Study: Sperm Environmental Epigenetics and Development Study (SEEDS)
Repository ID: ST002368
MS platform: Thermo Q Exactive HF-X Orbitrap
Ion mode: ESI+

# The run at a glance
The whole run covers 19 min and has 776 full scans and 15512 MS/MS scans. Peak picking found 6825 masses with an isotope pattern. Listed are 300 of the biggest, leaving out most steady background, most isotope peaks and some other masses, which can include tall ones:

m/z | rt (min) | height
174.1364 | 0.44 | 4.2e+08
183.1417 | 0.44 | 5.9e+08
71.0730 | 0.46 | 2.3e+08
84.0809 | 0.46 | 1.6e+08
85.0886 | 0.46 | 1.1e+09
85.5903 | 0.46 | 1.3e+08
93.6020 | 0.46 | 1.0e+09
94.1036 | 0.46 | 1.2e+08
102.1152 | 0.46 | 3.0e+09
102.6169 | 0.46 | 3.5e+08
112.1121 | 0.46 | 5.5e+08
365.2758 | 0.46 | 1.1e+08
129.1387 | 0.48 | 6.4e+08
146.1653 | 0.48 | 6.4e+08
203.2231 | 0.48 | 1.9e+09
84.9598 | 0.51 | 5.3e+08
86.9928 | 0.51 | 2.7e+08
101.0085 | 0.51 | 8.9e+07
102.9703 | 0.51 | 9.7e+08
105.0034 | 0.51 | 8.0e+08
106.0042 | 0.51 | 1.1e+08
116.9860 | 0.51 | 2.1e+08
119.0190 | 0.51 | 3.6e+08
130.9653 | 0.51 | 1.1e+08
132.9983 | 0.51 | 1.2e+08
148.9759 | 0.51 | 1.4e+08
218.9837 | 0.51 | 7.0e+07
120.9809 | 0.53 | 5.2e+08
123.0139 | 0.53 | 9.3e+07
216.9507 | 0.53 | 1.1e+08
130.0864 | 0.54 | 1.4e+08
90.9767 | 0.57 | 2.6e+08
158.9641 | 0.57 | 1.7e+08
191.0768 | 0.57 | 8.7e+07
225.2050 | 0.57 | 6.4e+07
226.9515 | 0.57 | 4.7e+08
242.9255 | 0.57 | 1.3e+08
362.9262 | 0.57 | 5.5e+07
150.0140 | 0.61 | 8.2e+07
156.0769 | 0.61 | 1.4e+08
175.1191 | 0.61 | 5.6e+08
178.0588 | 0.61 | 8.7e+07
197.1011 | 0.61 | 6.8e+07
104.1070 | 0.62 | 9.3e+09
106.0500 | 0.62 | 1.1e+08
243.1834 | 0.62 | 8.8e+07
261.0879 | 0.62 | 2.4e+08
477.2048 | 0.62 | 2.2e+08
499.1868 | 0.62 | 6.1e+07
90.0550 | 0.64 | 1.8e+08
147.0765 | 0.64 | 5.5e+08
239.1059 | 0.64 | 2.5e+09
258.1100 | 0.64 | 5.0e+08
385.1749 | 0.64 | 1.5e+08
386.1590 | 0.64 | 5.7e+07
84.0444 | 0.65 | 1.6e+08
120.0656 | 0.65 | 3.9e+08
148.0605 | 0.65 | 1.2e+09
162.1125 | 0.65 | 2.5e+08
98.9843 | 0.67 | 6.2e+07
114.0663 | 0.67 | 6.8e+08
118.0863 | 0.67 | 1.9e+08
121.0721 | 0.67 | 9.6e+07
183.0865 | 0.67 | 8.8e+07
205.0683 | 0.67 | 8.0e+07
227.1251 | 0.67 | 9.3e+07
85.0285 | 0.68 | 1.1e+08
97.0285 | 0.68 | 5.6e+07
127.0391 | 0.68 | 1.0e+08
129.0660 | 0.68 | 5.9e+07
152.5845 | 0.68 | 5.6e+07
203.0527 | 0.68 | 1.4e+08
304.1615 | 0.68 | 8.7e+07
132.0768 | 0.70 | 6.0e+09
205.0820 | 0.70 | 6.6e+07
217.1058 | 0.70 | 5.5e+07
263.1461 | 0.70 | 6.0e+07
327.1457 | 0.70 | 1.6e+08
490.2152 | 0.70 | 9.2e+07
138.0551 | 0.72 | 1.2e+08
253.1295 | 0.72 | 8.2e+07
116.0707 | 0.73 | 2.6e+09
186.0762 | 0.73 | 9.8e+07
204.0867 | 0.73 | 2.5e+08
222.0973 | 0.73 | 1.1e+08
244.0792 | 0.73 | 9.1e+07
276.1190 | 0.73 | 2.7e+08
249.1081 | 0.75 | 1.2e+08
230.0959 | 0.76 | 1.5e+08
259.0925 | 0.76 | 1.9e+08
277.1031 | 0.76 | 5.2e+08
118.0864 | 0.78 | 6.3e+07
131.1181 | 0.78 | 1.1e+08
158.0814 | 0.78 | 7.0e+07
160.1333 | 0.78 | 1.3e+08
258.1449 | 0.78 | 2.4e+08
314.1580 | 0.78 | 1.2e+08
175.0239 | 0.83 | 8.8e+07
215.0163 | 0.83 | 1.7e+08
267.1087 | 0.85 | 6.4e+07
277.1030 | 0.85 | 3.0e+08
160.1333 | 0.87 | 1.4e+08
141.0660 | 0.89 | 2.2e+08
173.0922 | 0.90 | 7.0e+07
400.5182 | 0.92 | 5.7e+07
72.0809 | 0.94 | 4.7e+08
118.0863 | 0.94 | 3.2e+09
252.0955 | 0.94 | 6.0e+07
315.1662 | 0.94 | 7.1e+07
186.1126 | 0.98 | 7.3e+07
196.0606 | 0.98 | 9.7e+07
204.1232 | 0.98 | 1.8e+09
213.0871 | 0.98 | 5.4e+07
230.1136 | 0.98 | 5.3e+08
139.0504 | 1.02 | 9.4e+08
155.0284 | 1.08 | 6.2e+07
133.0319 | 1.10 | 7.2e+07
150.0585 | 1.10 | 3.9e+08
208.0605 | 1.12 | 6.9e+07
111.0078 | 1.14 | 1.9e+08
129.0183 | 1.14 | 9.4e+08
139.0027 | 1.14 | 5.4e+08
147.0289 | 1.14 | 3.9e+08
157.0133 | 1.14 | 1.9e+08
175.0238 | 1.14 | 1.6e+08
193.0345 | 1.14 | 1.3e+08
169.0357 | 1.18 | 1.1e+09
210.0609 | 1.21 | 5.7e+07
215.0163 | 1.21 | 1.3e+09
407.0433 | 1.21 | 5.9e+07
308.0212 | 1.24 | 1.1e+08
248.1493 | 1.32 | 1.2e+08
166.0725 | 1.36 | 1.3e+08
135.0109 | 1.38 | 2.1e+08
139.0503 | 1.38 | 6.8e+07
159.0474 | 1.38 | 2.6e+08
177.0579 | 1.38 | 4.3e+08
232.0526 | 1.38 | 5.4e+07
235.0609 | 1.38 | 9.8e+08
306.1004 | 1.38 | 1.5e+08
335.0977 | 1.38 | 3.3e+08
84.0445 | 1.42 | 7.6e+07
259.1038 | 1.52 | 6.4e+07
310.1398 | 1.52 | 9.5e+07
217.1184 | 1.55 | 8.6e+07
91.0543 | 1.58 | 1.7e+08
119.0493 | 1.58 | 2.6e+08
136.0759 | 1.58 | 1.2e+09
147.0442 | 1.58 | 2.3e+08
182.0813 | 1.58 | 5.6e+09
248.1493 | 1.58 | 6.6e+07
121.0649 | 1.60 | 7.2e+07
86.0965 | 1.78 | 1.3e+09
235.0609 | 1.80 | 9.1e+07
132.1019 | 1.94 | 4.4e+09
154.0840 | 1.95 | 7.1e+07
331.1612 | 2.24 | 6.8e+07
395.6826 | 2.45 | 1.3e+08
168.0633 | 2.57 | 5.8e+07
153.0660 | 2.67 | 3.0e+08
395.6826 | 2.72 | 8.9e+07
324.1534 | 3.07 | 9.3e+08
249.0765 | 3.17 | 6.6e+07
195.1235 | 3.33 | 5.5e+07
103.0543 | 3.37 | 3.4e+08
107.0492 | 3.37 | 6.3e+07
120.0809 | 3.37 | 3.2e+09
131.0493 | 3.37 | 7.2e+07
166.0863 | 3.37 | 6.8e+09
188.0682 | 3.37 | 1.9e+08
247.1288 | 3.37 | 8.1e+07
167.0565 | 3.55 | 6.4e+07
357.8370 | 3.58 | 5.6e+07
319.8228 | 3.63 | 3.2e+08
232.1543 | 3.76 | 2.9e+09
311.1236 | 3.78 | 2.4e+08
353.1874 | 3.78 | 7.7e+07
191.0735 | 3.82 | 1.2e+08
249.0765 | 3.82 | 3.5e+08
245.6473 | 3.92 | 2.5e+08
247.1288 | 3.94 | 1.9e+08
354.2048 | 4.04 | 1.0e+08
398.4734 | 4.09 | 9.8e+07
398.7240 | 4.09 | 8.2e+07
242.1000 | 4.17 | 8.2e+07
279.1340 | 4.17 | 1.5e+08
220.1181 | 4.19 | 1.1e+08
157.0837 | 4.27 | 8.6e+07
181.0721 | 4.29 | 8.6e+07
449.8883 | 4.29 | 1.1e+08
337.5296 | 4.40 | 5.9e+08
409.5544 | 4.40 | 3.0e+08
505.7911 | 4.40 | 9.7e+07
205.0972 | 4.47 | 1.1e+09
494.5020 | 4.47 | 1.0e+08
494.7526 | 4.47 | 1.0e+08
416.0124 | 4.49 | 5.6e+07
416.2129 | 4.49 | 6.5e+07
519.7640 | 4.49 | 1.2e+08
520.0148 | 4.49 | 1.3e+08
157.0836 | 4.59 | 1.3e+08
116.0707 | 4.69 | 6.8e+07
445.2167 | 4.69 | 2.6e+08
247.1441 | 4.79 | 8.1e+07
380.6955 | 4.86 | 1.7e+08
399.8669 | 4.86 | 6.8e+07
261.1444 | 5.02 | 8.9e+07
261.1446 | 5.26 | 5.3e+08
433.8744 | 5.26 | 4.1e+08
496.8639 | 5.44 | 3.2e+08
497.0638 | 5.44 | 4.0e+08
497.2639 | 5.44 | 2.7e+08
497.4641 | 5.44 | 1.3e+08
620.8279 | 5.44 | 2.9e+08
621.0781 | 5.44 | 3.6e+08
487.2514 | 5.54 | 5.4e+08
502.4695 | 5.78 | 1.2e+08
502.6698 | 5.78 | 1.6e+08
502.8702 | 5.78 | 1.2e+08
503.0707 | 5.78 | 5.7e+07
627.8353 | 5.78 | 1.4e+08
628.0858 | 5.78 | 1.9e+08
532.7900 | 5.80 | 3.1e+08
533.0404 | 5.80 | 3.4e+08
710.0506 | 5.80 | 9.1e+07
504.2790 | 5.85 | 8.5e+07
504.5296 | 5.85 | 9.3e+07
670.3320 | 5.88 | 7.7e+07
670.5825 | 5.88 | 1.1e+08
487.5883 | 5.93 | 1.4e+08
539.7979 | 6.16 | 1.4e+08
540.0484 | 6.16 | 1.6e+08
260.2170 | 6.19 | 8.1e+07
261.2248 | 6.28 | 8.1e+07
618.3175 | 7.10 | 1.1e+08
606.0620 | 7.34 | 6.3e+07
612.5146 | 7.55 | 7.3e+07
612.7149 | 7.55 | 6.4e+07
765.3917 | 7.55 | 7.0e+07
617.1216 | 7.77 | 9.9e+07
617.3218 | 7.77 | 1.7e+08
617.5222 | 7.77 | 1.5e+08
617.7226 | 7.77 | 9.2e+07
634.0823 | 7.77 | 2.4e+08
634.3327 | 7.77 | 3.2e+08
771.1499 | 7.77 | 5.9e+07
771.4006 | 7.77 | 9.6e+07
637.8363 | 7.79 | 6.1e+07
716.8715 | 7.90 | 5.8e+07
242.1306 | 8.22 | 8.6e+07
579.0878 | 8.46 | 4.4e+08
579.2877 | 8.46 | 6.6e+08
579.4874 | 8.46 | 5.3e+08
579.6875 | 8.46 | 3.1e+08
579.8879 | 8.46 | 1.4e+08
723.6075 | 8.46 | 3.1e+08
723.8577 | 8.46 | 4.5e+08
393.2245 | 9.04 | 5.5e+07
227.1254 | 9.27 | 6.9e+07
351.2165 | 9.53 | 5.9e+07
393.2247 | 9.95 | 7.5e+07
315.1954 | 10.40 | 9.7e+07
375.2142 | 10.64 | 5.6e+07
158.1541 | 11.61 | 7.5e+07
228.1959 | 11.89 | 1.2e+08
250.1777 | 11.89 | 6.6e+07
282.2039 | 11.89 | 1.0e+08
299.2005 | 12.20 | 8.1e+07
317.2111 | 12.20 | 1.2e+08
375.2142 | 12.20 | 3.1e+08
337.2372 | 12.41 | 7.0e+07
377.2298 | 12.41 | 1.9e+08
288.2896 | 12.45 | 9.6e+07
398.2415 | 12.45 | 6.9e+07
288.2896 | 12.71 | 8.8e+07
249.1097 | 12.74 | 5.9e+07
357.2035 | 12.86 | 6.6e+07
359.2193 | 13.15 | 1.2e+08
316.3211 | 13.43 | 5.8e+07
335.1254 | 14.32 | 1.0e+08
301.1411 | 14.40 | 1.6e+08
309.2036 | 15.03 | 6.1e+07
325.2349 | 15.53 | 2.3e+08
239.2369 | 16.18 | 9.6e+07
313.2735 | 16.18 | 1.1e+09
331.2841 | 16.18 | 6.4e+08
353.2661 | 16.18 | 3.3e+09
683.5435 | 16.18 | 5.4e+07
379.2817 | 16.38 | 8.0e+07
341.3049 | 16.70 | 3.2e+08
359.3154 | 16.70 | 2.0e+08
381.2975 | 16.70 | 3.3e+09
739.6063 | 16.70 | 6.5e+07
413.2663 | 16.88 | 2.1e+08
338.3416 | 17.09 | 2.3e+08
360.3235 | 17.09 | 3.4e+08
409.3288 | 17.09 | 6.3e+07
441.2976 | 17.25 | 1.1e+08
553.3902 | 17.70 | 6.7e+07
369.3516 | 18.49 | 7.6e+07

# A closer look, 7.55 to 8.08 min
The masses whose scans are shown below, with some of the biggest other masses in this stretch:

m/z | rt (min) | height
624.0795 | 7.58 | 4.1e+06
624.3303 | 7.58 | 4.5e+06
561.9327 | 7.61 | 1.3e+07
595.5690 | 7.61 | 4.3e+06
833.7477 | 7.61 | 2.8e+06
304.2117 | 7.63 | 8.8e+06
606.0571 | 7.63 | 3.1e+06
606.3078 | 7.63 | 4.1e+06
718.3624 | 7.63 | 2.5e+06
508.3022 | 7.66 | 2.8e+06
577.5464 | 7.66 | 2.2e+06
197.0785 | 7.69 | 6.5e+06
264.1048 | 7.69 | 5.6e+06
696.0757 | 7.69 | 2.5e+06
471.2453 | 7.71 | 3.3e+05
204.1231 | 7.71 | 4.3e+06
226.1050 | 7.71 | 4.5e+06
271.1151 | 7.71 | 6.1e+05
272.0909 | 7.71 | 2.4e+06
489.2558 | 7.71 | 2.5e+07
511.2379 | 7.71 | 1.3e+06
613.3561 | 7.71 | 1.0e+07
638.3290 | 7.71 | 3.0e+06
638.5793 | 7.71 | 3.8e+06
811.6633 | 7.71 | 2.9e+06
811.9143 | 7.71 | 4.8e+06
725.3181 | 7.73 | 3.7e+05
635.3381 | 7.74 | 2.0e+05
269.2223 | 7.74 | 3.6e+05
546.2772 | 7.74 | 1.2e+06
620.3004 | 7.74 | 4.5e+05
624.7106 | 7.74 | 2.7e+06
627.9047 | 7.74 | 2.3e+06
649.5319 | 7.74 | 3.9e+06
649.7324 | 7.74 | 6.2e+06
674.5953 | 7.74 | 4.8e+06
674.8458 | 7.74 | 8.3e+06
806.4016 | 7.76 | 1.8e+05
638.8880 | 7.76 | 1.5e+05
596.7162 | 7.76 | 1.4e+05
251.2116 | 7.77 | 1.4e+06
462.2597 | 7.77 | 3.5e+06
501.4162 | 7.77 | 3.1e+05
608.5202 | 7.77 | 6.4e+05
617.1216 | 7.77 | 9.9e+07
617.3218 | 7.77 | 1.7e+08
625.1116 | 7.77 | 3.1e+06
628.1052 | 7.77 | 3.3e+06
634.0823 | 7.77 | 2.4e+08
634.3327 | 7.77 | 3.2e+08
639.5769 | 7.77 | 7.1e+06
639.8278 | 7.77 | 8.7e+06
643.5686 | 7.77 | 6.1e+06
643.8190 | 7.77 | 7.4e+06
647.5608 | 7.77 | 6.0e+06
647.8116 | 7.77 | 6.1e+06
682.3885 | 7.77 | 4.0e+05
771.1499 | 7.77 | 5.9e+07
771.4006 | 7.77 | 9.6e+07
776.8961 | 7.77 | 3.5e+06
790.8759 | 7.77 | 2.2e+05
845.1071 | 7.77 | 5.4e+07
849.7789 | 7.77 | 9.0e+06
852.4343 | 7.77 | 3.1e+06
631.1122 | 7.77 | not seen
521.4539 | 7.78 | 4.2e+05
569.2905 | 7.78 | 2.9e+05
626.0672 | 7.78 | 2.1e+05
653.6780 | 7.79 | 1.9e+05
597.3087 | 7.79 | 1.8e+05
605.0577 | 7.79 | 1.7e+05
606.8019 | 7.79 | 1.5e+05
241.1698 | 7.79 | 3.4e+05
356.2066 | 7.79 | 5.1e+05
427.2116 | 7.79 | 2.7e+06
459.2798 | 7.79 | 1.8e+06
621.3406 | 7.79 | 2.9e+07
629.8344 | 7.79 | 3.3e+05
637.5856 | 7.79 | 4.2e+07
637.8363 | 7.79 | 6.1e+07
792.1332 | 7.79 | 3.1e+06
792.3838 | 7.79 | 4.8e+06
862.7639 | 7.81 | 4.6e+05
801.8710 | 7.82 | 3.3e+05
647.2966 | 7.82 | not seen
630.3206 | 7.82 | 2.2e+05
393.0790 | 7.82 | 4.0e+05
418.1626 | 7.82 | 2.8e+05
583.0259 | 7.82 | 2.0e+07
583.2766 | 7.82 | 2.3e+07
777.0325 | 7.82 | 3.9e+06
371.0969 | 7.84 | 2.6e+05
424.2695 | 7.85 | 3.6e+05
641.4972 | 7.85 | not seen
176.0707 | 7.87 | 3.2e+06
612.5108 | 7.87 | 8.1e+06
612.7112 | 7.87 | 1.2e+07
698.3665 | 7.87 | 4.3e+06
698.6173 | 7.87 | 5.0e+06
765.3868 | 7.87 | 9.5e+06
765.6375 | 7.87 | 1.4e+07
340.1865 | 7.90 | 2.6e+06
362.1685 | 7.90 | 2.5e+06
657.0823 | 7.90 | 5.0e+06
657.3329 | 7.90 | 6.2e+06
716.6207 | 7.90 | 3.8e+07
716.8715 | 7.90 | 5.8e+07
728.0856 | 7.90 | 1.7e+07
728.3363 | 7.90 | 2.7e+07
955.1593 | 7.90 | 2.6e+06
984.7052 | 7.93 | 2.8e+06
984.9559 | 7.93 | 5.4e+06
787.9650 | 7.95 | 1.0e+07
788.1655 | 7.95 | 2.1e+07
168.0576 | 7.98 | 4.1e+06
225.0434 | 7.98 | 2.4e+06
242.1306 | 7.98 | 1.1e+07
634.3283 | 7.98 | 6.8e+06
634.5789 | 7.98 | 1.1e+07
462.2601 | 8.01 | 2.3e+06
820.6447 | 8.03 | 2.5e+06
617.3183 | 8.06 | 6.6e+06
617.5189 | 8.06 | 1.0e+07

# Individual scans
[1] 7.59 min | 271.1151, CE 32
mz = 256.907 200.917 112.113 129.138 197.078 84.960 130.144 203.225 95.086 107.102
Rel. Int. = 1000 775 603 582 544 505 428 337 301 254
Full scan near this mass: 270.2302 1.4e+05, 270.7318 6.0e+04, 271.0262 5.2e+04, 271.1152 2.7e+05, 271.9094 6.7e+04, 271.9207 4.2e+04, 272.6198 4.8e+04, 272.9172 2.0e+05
Tentative composition C11H20NaO6+. Another ion of the same compound would help confirm this. Some main peaks are unassigned, so the spectrum may be mixed.

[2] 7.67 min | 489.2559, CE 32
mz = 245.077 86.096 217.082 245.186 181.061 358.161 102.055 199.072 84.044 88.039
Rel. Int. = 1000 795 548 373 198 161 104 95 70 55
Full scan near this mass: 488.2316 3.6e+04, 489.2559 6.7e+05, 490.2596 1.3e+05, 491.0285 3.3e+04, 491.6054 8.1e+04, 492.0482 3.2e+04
Fragments: 245.186 C12H25N2O3+, 245.077 C9H13N2O6+, 217.082 C8H13N2O5+, 86.096 C5H12N+. Ion C21H37N4O9+, likely [M+H]+ of C21H36N4O9; structure open. Class: Polypeptides.

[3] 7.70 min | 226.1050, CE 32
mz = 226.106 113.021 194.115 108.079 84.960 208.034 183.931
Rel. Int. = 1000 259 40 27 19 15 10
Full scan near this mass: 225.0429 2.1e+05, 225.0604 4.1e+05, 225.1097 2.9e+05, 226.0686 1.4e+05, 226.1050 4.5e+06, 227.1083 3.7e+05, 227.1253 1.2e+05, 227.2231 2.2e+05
Peaks explained: 113.021 C3H6NaO3+, 108.079 C5H11NNa+. Ion C9H17NNaO4+, likely [M+Na]+ of C9H17NO4; structure open. Class: Carboxylic acids and derivatives.
Candidates for C9H17NO4 [M+Na]+, with the chance of each:
- 0.15 N-Lactoyl-leucine (N-Lac-Leu), CC(C)CC(NC(=O)C(C)O)C(=O)O
- 0.85 other

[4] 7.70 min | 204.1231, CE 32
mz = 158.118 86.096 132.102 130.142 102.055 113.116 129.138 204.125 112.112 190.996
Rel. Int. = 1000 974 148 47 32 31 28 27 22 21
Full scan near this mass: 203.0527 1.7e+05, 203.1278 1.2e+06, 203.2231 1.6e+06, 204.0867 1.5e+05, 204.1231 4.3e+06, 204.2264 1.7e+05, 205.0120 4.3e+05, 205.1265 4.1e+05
Comes out with scan 3, and together they fit one molecule, C9H17NO4, as [M+Na]+ there and [M+H]+ here. So this ion is probably C9H18NO4+.

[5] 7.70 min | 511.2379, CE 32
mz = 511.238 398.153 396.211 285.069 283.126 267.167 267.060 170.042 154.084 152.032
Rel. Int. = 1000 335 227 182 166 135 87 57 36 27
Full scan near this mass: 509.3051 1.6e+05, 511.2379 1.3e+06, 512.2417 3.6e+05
Elutes with scan 2, and together they fit one molecule, C21H36N4O9, as [M+H]+ there and [M+Na]+ here. So this ion is probably C21H36N4NaO9+.

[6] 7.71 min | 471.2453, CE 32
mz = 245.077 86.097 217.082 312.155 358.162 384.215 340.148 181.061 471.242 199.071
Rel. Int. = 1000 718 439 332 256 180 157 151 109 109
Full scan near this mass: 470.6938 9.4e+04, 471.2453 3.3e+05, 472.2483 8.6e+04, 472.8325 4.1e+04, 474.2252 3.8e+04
Fragments: 245.077 C9H13N2O6+, 217.082 C8H13N2O5+, 86.097 C5H12N+. Ion formula C21H35N4O8+; adduct and structure open.

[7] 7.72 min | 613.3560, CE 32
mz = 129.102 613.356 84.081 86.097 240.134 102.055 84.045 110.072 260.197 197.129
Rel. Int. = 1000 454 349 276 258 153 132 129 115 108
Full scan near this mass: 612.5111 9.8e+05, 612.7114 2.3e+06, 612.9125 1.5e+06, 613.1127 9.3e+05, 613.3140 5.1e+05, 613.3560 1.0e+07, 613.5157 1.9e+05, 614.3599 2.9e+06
Peaks explained: 129.102 C6H13N2O+, 86.097 C5H12N+, 84.081 C5H10N+. Ion C28H49N6O9+, likely [M+H]+ of C28H48N6O9; structure open.

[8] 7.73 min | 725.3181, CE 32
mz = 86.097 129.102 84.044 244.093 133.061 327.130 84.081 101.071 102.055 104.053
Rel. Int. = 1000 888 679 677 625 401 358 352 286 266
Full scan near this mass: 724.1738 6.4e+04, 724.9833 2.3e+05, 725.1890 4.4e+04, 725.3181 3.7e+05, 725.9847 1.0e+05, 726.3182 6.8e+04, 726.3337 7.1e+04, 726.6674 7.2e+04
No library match. Tentative formulas, best first: C40H45N4O9+, score 0.10. Low-mass fragments fit 129.102 C6H13N2O+, 101.071 C4H9N2O+, 86.097 C5H12N+, 84.081 C5H10N+, 84.044 C4H6NO+. Possible markers: 84.081 (lysine or pipecolate immonium), 84.044 (glutamate or glutamine fragment). The spectrum may be mixed.

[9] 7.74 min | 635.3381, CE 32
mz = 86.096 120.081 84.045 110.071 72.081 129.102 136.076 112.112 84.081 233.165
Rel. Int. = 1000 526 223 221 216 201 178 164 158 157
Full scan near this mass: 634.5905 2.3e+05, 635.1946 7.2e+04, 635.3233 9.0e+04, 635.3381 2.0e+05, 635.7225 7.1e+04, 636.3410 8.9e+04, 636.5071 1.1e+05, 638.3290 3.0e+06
Ion C28H48N6NaO9+, likely [M+Na]+ of C28H48N6O9; structure open. Another ion of the same compound would help confirm this. The spectrum may be mixed.

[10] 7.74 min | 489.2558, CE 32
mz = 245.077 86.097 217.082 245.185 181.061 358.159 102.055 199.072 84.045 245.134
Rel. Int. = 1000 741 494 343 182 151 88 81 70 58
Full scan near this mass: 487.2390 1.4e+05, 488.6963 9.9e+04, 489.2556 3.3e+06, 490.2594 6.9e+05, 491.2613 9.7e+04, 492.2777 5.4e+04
Fragments: 245.077 C9H13N2O6+, 86.097 C5H12N+. Ion C21H37N4O9+, likely [M+H]+ of C21H36N4O9; structure open. Class: Polypeptides.

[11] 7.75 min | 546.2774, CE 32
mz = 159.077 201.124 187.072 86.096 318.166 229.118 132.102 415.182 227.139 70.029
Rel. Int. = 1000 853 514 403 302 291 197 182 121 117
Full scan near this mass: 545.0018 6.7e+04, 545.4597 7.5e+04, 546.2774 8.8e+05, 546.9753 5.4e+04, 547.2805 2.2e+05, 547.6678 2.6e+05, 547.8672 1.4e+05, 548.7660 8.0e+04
Fragments: 201.124 C9H17N2O3+, 159.077 C6H11N2O3+. Ion C23H40N5O10+, likely [M+H]+ of C23H39N5O10; structure open.

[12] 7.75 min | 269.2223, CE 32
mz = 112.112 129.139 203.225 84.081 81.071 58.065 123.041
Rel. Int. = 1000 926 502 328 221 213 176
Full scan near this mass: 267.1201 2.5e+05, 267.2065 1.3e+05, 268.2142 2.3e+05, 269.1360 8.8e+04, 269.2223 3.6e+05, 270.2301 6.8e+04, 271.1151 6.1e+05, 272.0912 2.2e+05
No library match. Formula: undetermined. Low-mass fragments fit 129.139 C7H17N2+, 112.112 C7H14N+, 84.081 C5H10N+, 58.065 C3H8N+. Possible markers: 84.081 (lysine or pipecolate immonium).

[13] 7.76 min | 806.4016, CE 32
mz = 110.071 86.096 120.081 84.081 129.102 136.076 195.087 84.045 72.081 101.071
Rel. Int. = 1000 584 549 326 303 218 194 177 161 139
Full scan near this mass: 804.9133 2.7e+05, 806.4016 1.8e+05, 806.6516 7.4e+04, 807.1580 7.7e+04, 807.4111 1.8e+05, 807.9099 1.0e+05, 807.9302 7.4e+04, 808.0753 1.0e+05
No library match. Formula: undetermined. Low-mass fragments fit 120.081 C8H10N+, 110.071 C5H8N3+, 86.096 C5H12N+, 84.081 C5H10N+, 84.045 C4H6NO+. Possible markers: 120.081 (phenylalanine immonium), 110.071 (histidine immonium), 86.096 (leucine or isoleucine immonium).

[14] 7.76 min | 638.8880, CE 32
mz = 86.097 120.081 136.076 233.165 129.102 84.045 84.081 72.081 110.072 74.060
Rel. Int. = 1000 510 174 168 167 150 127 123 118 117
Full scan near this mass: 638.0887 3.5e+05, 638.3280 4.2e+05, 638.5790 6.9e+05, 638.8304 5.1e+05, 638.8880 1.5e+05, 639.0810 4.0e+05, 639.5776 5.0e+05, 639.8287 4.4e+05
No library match. Formula: undetermined. Low-mass fragments fit 136.076 C8H10NO+, 129.102 C6H13N2O+, 120.081 C8H10N+, 86.097 C5H12N+, 84.045 C4H6NO+. Possible markers: 136.076 (tyrosine immonium), 120.081 (phenylalanine immonium), 86.097 (leucine or isoleucine immonium). The spectrum may be mixed.

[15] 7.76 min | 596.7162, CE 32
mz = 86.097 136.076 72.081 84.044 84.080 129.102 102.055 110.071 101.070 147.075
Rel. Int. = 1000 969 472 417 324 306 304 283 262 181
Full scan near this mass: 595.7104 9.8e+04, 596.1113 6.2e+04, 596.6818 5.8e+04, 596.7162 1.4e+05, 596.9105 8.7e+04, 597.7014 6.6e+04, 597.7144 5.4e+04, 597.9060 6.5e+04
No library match. Formula: undetermined. Low-mass fragments fit 136.076 C8H10NO+, 129.102 C6H13N2O+, 86.097 C5H12N+, 84.044 C4H6NO+, 72.081 C4H10N+. Possible markers: 136.076 (tyrosine immonium), 86.097 (leucine or isoleucine immonium), 84.044 (glutamate or glutamine fragment). The spectrum may be mixed.

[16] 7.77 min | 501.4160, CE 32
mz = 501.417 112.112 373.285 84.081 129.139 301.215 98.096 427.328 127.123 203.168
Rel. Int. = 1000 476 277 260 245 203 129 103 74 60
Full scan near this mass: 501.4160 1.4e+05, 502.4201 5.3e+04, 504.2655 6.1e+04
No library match. Tentative formulas, best first: C30H53N4O2+, score 0.67. If right, neutral C30H52N4O2, [M+H]+. If C30H53N4O2+: assigned ions: 373.285 C23H37N2O2+, 129.139 C7H17N2+, 112.112 C7H14N+, 84.081 C5H10N+.

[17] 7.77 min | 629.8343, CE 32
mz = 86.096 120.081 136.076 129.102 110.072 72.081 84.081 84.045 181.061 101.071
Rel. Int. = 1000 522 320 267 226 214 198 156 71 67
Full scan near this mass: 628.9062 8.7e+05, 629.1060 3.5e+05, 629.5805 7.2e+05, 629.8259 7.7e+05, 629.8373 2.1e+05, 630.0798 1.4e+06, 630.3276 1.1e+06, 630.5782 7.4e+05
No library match. Formula: undetermined. Low-mass fragments fit 136.076 C8H10NO+, 129.102 C6H13N2O+, 120.081 C8H10N+, 110.072 C5H8N3+, 86.096 C5H12N+. Possible markers: 136.076 (tyrosine immonium), 120.081 (phenylalanine immonium), 110.072 (histidine immonium). The spectrum may be mixed.

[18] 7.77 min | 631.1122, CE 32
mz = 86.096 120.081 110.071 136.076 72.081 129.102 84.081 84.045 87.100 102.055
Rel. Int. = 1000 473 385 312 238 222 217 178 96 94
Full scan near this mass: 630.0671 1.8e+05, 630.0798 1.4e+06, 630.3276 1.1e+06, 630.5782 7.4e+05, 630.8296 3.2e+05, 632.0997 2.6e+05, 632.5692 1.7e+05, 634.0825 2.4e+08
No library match. Formula: undetermined. Low-mass fragments fit 136.076 C8H10NO+, 120.081 C8H10N+, 110.071 C5H8N3+, 86.096 C5H12N+, 72.081 C4H10N+. Possible markers: 136.076 (tyrosine immonium), 120.081 (phenylalanine immonium), 110.071 (histidine immonium).

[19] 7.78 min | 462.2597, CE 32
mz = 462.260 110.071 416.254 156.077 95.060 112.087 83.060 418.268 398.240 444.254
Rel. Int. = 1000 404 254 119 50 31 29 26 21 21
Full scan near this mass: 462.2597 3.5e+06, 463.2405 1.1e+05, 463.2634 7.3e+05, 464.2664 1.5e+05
Fragments: 416.254 C23H34N3O4+, 156.077 C6H10N3O2+, 110.071 C5H8N3+, 95.060 C5H7N2+. Ion C24H36N3O6+, likely [M+H]+ of C24H35N3O6; structure open.

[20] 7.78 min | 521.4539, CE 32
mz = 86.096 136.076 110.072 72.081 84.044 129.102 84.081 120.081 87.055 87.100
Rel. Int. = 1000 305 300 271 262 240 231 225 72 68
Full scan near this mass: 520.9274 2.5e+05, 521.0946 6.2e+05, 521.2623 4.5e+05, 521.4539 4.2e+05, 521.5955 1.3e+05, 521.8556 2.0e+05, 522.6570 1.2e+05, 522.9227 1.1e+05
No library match. Formula: undetermined. Low-mass fragments fit 136.076 C8H10NO+, 110.072 C5H8N3+, 86.096 C5H12N+, 84.044 C4H6NO+, 72.081 C4H10N+. Possible markers: 136.076 (tyrosine immonium), 110.072 (histidine immonium), 86.096 (leucine or isoleucine immonium). The spectrum may be mixed.

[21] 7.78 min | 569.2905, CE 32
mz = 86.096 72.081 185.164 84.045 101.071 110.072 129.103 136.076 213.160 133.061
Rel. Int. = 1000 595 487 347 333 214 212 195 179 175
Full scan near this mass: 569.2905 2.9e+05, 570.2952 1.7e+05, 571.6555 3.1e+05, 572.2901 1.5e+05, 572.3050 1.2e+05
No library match. Formula: undetermined. Low-mass fragments fit 110.072 C5H8N3+, 101.071 C4H9N2O+, 86.096 C5H12N+, 84.045 C4H6NO+, 72.081 C4H10N+. Possible markers: 110.072 (histidine immonium), 86.096 (leucine or isoleucine immonium), 84.045 (glutamate or glutamine fragment).

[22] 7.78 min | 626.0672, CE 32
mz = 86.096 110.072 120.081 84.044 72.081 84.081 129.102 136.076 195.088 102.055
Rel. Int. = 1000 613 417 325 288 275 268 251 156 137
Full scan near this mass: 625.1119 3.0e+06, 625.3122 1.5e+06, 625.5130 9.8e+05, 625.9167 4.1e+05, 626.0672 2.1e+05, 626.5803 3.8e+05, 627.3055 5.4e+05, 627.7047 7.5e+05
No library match. Formula: undetermined. Low-mass fragments fit 120.081 C8H10N+, 110.072 C5H8N3+, 86.096 C5H12N+, 84.044 C4H6NO+, 72.081 C4H10N+. Possible markers: 120.081 (phenylalanine immonium), 110.072 (histidine immonium), 86.096 (leucine or isoleucine immonium). The spectrum may be mixed.

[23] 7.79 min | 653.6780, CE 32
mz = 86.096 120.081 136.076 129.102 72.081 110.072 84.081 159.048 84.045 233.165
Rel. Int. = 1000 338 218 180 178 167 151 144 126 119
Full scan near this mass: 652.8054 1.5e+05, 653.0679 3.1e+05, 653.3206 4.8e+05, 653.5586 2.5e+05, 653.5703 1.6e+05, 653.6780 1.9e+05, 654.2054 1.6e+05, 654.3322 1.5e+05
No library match. Formula: undetermined. Low-mass fragments fit 136.076 C8H10NO+, 129.102 C6H13N2O+, 120.081 C8H10N+, 86.096 C5H12N+, 72.081 C4H10N+. Possible markers: 136.076 (tyrosine immonium), 120.081 (phenylalanine immonium), 86.096 (leucine or isoleucine immonium). The spectrum may be mixed.

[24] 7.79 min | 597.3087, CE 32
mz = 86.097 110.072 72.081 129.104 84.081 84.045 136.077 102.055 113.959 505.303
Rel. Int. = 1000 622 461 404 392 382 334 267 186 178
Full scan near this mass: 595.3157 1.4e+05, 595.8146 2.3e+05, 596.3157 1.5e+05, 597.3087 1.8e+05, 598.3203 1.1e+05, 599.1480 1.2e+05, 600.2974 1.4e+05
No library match. Formula: undetermined. Low-mass fragments fit 102.055 C4H8NO2+, 86.097 C5H12N+, 84.081 C5H10N+, 84.045 C4H6NO+, 72.081 C4H10N+. Possible markers: 86.097 (leucine or isoleucine immonium), 84.081 (lysine or pipecolate immonium), 84.045 (glutamate or glutamine fragment).

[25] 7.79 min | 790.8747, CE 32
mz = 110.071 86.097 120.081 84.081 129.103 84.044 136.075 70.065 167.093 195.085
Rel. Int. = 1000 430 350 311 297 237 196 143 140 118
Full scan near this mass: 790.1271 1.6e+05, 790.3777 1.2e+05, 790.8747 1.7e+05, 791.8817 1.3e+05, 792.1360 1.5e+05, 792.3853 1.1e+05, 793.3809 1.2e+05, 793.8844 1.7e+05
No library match. Formula: undetermined. Low-mass fragments fit 129.103 C6H13N2O+, 120.081 C8H10N+, 110.071 C5H8N3+, 86.097 C5H12N+, 84.081 C5H10N+. Possible markers: 120.081 (phenylalanine immonium), 110.071 (histidine immonium), 86.097 (leucine or isoleucine immonium). The spectrum may be mixed.

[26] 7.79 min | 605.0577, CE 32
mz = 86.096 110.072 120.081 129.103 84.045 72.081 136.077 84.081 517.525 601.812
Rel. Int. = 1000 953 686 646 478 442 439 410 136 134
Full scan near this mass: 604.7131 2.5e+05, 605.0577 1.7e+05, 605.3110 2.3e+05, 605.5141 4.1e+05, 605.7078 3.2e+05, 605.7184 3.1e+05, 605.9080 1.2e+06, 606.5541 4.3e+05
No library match. Formula: undetermined. Low-mass fragments fit 129.103 C6H13N2O+, 120.081 C8H10N+, 110.072 C5H8N3+, 86.096 C5H12N+, 84.045 C4H6NO+. Possible markers: 120.081 (phenylalanine immonium), 110.072 (histidine immonium), 86.096 (leucine or isoleucine immonium). The spectrum may be mixed.

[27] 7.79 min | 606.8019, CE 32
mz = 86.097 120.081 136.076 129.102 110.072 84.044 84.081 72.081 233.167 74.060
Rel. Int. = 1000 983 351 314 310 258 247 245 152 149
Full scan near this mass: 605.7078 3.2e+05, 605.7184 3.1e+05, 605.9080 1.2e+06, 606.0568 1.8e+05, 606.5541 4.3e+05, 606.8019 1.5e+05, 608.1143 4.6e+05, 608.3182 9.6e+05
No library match. Formula: undetermined. Low-mass fragments fit 136.076 C8H10NO+, 129.102 C6H13N2O+, 120.081 C8H10N+, 110.072 C5H8N3+, 86.097 C5H12N+. Possible markers: 136.076 (tyrosine immonium), 120.081 (phenylalanine immonium), 110.072 (histidine immonium). The spectrum may be mixed.

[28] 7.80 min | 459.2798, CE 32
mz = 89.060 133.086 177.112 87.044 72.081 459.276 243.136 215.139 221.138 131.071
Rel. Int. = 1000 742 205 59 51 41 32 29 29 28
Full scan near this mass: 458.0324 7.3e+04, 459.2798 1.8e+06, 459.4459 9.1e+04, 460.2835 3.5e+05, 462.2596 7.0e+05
Assigned product ions: 177.112 C8H17O4+, 133.086 C6H13O3+, 89.060 C4H9O2+, 87.044 C4H7O2+. decaethylene glycol, OCCOCCOCCOCCOCCOCCOCCOCCOCCOCCO; C20H42O11, [M+H]+. No standard was run. Class: Organooxygen compounds.
Candidates for C20H42O11 [M+H]+, with the chance of each:
- 0.91 decaethylene glycol, OCCOCCOCCOCCOCCOCCOCCOCCOCCOCCO
- 0.09 other

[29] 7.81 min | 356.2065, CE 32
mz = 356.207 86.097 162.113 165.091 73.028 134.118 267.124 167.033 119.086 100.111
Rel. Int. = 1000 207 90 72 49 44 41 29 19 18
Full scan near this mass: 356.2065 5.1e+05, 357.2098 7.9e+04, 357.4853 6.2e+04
Fragment formulas: 162.113 C7H16NO3+, 86.097 C5H12N+. Precursor ion composition C18H30NO6+; no structure assigned.

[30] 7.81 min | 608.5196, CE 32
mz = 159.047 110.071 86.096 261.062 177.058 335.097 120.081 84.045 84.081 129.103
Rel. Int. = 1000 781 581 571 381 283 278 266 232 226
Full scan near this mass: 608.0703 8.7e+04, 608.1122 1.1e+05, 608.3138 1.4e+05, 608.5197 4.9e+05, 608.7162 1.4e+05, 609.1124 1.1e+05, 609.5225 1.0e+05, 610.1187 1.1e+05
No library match. Formula: undetermined. Low-mass fragments fit 120.081 C8H10N+, 110.071 C5H8N3+, 86.096 C5H12N+, 84.081 C5H10N+, 84.045 C4H6NO+. Possible markers: 120.081 (phenylalanine immonium), 110.071 (histidine immonium), 86.096 (leucine or isoleucine immonium). The spectrum may be mixed.

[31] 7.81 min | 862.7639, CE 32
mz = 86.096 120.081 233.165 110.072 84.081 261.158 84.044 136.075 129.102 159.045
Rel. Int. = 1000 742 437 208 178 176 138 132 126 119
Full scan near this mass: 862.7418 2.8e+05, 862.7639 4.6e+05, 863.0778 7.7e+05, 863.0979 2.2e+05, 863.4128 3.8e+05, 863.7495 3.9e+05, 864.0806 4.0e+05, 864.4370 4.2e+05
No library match. Formula: undetermined. Low-mass fragments fit 120.081 C8H10N+, 110.072 C5H8N3+, 86.096 C5H12N+, 84.081 C5H10N+, 84.044 C4H6NO+. Possible markers: 120.081 (phenylalanine immonium), 110.072 (histidine immonium), 86.096 (leucine or isoleucine immonium). The spectrum may be mixed.

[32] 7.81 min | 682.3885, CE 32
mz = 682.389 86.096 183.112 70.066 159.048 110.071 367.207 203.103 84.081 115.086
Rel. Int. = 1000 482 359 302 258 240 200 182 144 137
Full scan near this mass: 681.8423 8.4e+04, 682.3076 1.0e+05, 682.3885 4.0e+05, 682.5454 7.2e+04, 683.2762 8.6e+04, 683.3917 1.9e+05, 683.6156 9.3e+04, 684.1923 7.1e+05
Peaks explained: 183.112 C9H15N2O2+, 86.096 C5H12N+, 70.066 C4H8N+. Ion C30H52N9O9+, likely [M+H]+ of C30H51N9O9; structure open. Class: Polypeptides.
Candidates for C30H51N9O9 [M+H]+, with the chance of each:
- 0.13 CCC(C)C(NC(=O)C(CCCNC(=N)N)NC(=O)C(NC(=O)C1CCC(=O)N1)C(C)C)C(=O)N1CCCC1C(=O)NC(CO)C(=O)O (in silico)
- 0.87 other

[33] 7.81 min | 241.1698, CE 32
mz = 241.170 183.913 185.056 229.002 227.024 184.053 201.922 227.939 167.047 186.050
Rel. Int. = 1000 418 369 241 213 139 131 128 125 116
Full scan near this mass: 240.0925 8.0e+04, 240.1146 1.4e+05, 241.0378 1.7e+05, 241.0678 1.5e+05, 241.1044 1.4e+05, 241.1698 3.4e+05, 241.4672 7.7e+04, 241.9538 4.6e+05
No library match. Formula: undetermined. The spectrum may be mixed.

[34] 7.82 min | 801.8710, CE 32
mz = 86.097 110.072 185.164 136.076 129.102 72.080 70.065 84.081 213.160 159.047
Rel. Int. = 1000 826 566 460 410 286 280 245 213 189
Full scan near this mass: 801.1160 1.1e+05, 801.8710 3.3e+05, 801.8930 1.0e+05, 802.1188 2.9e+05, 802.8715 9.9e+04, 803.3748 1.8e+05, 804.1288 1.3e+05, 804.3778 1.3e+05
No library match. Formula: undetermined. Low-mass fragments fit 136.076 C8H10NO+, 129.102 C6H13N2O+, 110.072 C5H8N3+, 86.097 C5H12N+, 70.065 C4H8N+. Possible markers: 136.076 (tyrosine immonium), 110.072 (histidine immonium), 86.097 (leucine or isoleucine immonium). The spectrum may be mixed.

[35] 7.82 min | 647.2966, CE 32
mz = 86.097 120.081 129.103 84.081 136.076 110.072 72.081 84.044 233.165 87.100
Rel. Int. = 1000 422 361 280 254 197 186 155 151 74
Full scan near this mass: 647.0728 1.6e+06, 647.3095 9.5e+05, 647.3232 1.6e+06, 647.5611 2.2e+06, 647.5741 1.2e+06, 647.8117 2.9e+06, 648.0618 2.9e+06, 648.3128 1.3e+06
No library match. Formula: undetermined. Low-mass fragments fit 136.076 C8H10NO+, 129.103 C6H13N2O+, 120.081 C8H10N+, 86.097 C5H12N+, 84.081 C5H10N+. Possible markers: 136.076 (tyrosine immonium), 120.081 (phenylalanine immonium), 86.097 (leucine or isoleucine immonium).

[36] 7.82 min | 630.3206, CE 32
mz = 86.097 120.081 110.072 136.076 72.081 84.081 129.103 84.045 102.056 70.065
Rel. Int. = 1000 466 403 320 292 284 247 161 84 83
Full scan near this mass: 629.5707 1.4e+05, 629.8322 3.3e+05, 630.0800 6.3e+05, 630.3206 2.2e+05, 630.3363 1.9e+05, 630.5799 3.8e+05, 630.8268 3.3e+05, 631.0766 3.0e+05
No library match. Tentative formulas, best first: C31H42F2N7O5+, score 0.84; C33H48N3O7S+, score 0.11. If right, neutral C31H41F2N7O5, [M+H]+. If C31H42F2N7O5+: peaks explained: 136.076 C8H10NO+, 120.081 C8H10N+, 86.097 C5H12N+, 72.081 C4H10N+. The spectrum may be mixed.

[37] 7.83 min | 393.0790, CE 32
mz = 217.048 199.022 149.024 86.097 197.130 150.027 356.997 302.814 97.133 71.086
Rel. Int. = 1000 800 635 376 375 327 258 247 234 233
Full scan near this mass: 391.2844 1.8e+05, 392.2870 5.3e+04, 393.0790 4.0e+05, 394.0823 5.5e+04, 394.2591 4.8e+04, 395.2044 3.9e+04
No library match. Formula: undetermined. Losses from the precursor: C6H8O6 to 217.048. Low-mass fragments fit 86.097 C5H12N+, 71.086 C5H11+. Possible markers: 86.097 (leucine or isoleucine immonium).

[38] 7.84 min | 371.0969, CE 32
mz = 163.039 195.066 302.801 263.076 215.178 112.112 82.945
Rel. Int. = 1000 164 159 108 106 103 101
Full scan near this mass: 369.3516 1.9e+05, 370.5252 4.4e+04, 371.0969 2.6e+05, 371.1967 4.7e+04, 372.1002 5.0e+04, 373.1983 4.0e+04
Peaks explained: 263.076 C10H15O8+, 195.066 C10H11O4+, 163.039 C9H7O3+. Tentative composition C16H19O10+.

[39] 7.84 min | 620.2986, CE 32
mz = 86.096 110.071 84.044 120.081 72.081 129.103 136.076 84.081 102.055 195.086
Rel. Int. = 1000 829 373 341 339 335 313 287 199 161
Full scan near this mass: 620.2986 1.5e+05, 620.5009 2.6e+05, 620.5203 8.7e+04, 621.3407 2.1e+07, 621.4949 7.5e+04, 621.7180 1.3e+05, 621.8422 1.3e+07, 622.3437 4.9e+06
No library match. Formula: undetermined. Low-mass fragments fit 120.081 C8H10N+, 110.071 C5H8N3+, 86.096 C5H12N+, 84.044 C4H6NO+, 72.081 C4H10N+. Possible markers: 120.081 (phenylalanine immonium), 110.071 (histidine immonium), 86.096 (leucine or isoleucine immonium). The spectrum may be mixed.

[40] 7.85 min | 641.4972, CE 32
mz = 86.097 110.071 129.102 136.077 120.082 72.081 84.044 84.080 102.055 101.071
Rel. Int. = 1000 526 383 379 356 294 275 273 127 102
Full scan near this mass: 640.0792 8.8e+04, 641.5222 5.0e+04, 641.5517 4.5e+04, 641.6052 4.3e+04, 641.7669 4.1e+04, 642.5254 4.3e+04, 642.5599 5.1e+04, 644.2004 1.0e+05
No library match. Formula: undetermined. Low-mass fragments fit 129.102 C6H13N2O+, 110.071 C5H8N3+, 86.097 C5H12N+, 84.044 C4H6NO+, 72.081 C4H10N+. Possible markers: 110.071 (histidine immonium), 86.097 (leucine or isoleucine immonium), 84.044 (glutamate or glutamine fragment).

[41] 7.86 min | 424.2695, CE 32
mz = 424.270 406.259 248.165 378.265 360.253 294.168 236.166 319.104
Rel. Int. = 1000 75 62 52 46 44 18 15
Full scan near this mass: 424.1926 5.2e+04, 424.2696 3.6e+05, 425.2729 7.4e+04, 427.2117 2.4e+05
Fragment formulas: 406.259 C23H36NO5+, 378.265 C22H36NO4+, 248.165 C15H22NO2+. Ion C23H38NO6+, likely [M+H]+ of C23H37NO6; structure open.

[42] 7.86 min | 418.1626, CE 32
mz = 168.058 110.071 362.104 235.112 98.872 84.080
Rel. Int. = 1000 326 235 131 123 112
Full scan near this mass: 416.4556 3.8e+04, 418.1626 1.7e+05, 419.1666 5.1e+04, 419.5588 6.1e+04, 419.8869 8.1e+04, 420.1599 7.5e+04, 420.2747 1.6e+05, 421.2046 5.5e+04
Assigned product ions: 235.112 C17H15O+, 168.058 C9H11ClN+. Tentatively CC(NC(C)(C)C)C(OC1OC(C(=O)O)C(O)C(O)C1O)c1cccc(Cl)c1 or a related isomer (C19H28ClNO7, [M+H]+).

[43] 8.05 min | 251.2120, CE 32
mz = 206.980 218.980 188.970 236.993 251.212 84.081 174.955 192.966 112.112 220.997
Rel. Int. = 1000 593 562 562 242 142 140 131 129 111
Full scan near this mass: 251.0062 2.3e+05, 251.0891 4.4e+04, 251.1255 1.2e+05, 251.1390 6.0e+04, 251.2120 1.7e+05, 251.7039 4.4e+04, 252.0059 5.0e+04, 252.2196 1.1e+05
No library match. Formula: undetermined. Low-mass fragments fit 112.112 C7H14N+. The spectrum may be mixed.

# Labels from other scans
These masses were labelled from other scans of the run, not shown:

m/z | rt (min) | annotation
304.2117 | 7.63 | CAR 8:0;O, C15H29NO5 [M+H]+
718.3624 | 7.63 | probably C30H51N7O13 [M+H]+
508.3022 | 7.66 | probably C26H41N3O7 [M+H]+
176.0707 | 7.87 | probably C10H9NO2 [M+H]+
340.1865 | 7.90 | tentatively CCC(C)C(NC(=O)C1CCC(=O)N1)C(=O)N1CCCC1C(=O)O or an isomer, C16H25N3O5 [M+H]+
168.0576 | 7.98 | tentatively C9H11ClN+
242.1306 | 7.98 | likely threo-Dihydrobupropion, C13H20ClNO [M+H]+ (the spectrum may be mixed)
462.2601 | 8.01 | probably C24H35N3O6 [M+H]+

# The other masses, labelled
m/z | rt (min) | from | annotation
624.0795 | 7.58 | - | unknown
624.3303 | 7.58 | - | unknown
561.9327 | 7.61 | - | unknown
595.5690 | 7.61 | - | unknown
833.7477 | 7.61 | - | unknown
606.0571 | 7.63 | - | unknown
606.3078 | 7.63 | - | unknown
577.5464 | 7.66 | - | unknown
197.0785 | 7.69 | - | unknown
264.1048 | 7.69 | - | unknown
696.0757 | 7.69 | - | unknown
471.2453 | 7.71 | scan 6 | C21H35N4O8+
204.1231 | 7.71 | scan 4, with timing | probably [M+H]+ of the molecule that gives 226.1050 (C9H17NO4)
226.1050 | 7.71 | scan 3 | probably C9H17NO4 [M+Na]+
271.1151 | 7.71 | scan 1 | tentatively C11H20NaO6+ (the spectrum may be mixed)
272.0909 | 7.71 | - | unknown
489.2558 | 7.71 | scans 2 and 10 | probably C21H36N4O9 [M+H]+
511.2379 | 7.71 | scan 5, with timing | probably [M+Na]+ of the molecule that gives 489.2558 (C21H36N4O9)
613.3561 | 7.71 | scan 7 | probably C28H48N6O9 [M+H]+
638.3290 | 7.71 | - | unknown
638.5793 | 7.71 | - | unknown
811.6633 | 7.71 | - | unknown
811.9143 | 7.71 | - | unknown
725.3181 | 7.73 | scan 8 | unknown
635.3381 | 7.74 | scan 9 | probably C28H48N6O9 [M+Na]+ (the spectrum may be mixed)
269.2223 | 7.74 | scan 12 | unknown
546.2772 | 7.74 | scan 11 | probably C23H39N5O10 [M+H]+
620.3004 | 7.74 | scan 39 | unknown
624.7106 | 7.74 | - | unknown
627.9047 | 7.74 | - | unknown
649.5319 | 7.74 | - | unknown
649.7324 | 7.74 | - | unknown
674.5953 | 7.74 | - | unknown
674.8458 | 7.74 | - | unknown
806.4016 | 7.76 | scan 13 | unknown
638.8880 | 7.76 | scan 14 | unknown
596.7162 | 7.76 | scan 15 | unknown
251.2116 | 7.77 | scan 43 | unknown
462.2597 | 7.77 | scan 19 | probably C24H35N3O6 [M+H]+
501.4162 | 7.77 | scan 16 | unknown
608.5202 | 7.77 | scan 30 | unknown
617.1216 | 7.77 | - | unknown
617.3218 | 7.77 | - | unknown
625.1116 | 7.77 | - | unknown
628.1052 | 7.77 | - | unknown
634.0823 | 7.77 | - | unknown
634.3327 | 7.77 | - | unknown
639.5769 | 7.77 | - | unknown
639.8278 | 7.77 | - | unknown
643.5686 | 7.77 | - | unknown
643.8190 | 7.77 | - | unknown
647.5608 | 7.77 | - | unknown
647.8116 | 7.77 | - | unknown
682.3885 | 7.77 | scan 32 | probably C30H51N9O9 [M+H]+
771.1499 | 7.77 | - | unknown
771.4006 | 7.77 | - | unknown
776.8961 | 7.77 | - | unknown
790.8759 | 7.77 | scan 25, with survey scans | probably an isotope peak of 790.3762
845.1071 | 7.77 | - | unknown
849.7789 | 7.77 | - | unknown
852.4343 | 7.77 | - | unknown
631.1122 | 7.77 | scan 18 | unknown
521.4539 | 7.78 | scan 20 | unknown
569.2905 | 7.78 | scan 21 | unknown
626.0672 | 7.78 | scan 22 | unknown
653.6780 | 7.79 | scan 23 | unknown
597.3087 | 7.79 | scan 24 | unknown
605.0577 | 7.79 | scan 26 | unknown
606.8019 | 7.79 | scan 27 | unknown
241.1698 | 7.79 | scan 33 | unknown
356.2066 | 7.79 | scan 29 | C18H30NO6+
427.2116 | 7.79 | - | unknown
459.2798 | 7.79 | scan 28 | decaethylene glycol, C20H42O11 [M+H]+, usually a lab contaminant
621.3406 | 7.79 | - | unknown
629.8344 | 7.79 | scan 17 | unknown
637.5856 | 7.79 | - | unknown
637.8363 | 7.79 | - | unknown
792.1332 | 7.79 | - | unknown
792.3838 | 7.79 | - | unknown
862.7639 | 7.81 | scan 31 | unknown
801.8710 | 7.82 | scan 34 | unknown
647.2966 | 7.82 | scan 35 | unknown
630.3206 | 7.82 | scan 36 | unknown
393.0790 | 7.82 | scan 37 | unknown
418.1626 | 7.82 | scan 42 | tentatively CC(NC(C)(C)C)C(OC1OC(C(=O)O)C(O)C(O)C1O)c1cccc(Cl)c1 or an isomer, C19H28ClNO7 [M+H]+
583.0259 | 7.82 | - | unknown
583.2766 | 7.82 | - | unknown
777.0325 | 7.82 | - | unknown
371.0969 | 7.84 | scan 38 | tentatively C16H19O10+
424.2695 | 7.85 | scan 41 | probably C23H37NO6 [M+H]+
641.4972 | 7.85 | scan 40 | unknown
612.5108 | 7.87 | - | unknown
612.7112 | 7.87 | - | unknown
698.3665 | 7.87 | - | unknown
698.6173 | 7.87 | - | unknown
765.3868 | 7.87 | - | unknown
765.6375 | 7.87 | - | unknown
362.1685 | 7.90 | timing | probably [M+Na]+ of the molecule that gives 340.1865 (tentatively CCC(C)C(NC(=O)C1CCC(=O)N1)C(=O)N1CCCC1C(=O)O or an isomer)
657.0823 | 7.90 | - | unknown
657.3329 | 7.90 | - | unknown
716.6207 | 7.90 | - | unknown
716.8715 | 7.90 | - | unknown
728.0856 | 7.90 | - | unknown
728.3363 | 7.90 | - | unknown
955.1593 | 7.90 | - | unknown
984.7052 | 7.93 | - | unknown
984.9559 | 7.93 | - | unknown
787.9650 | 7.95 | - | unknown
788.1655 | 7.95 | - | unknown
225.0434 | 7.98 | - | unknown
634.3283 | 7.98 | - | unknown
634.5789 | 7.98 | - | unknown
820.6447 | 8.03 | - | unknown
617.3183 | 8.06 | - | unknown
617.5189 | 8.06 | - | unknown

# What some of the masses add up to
- At 7.71 min, 2 masses probably come from one molecule, C21H36N4O9: 489.2558 [M+H]+ and 511.2379 [M+Na]+.
- At 7.71 min, 2 masses probably come from one molecule, C9H17NO4: 226.1050 [M+Na]+ and 204.1231 [M+H]+.
- At 7.90 min, 2 masses probably come from one molecule, tentatively CCC(C)C(NC(=O)C1CCC(=O)N1)C(=O)N1CCCC1C(=O)O or an isomer (C16H25N3O5): 340.1865 [M+H]+ and 362.1685 [M+Na]+.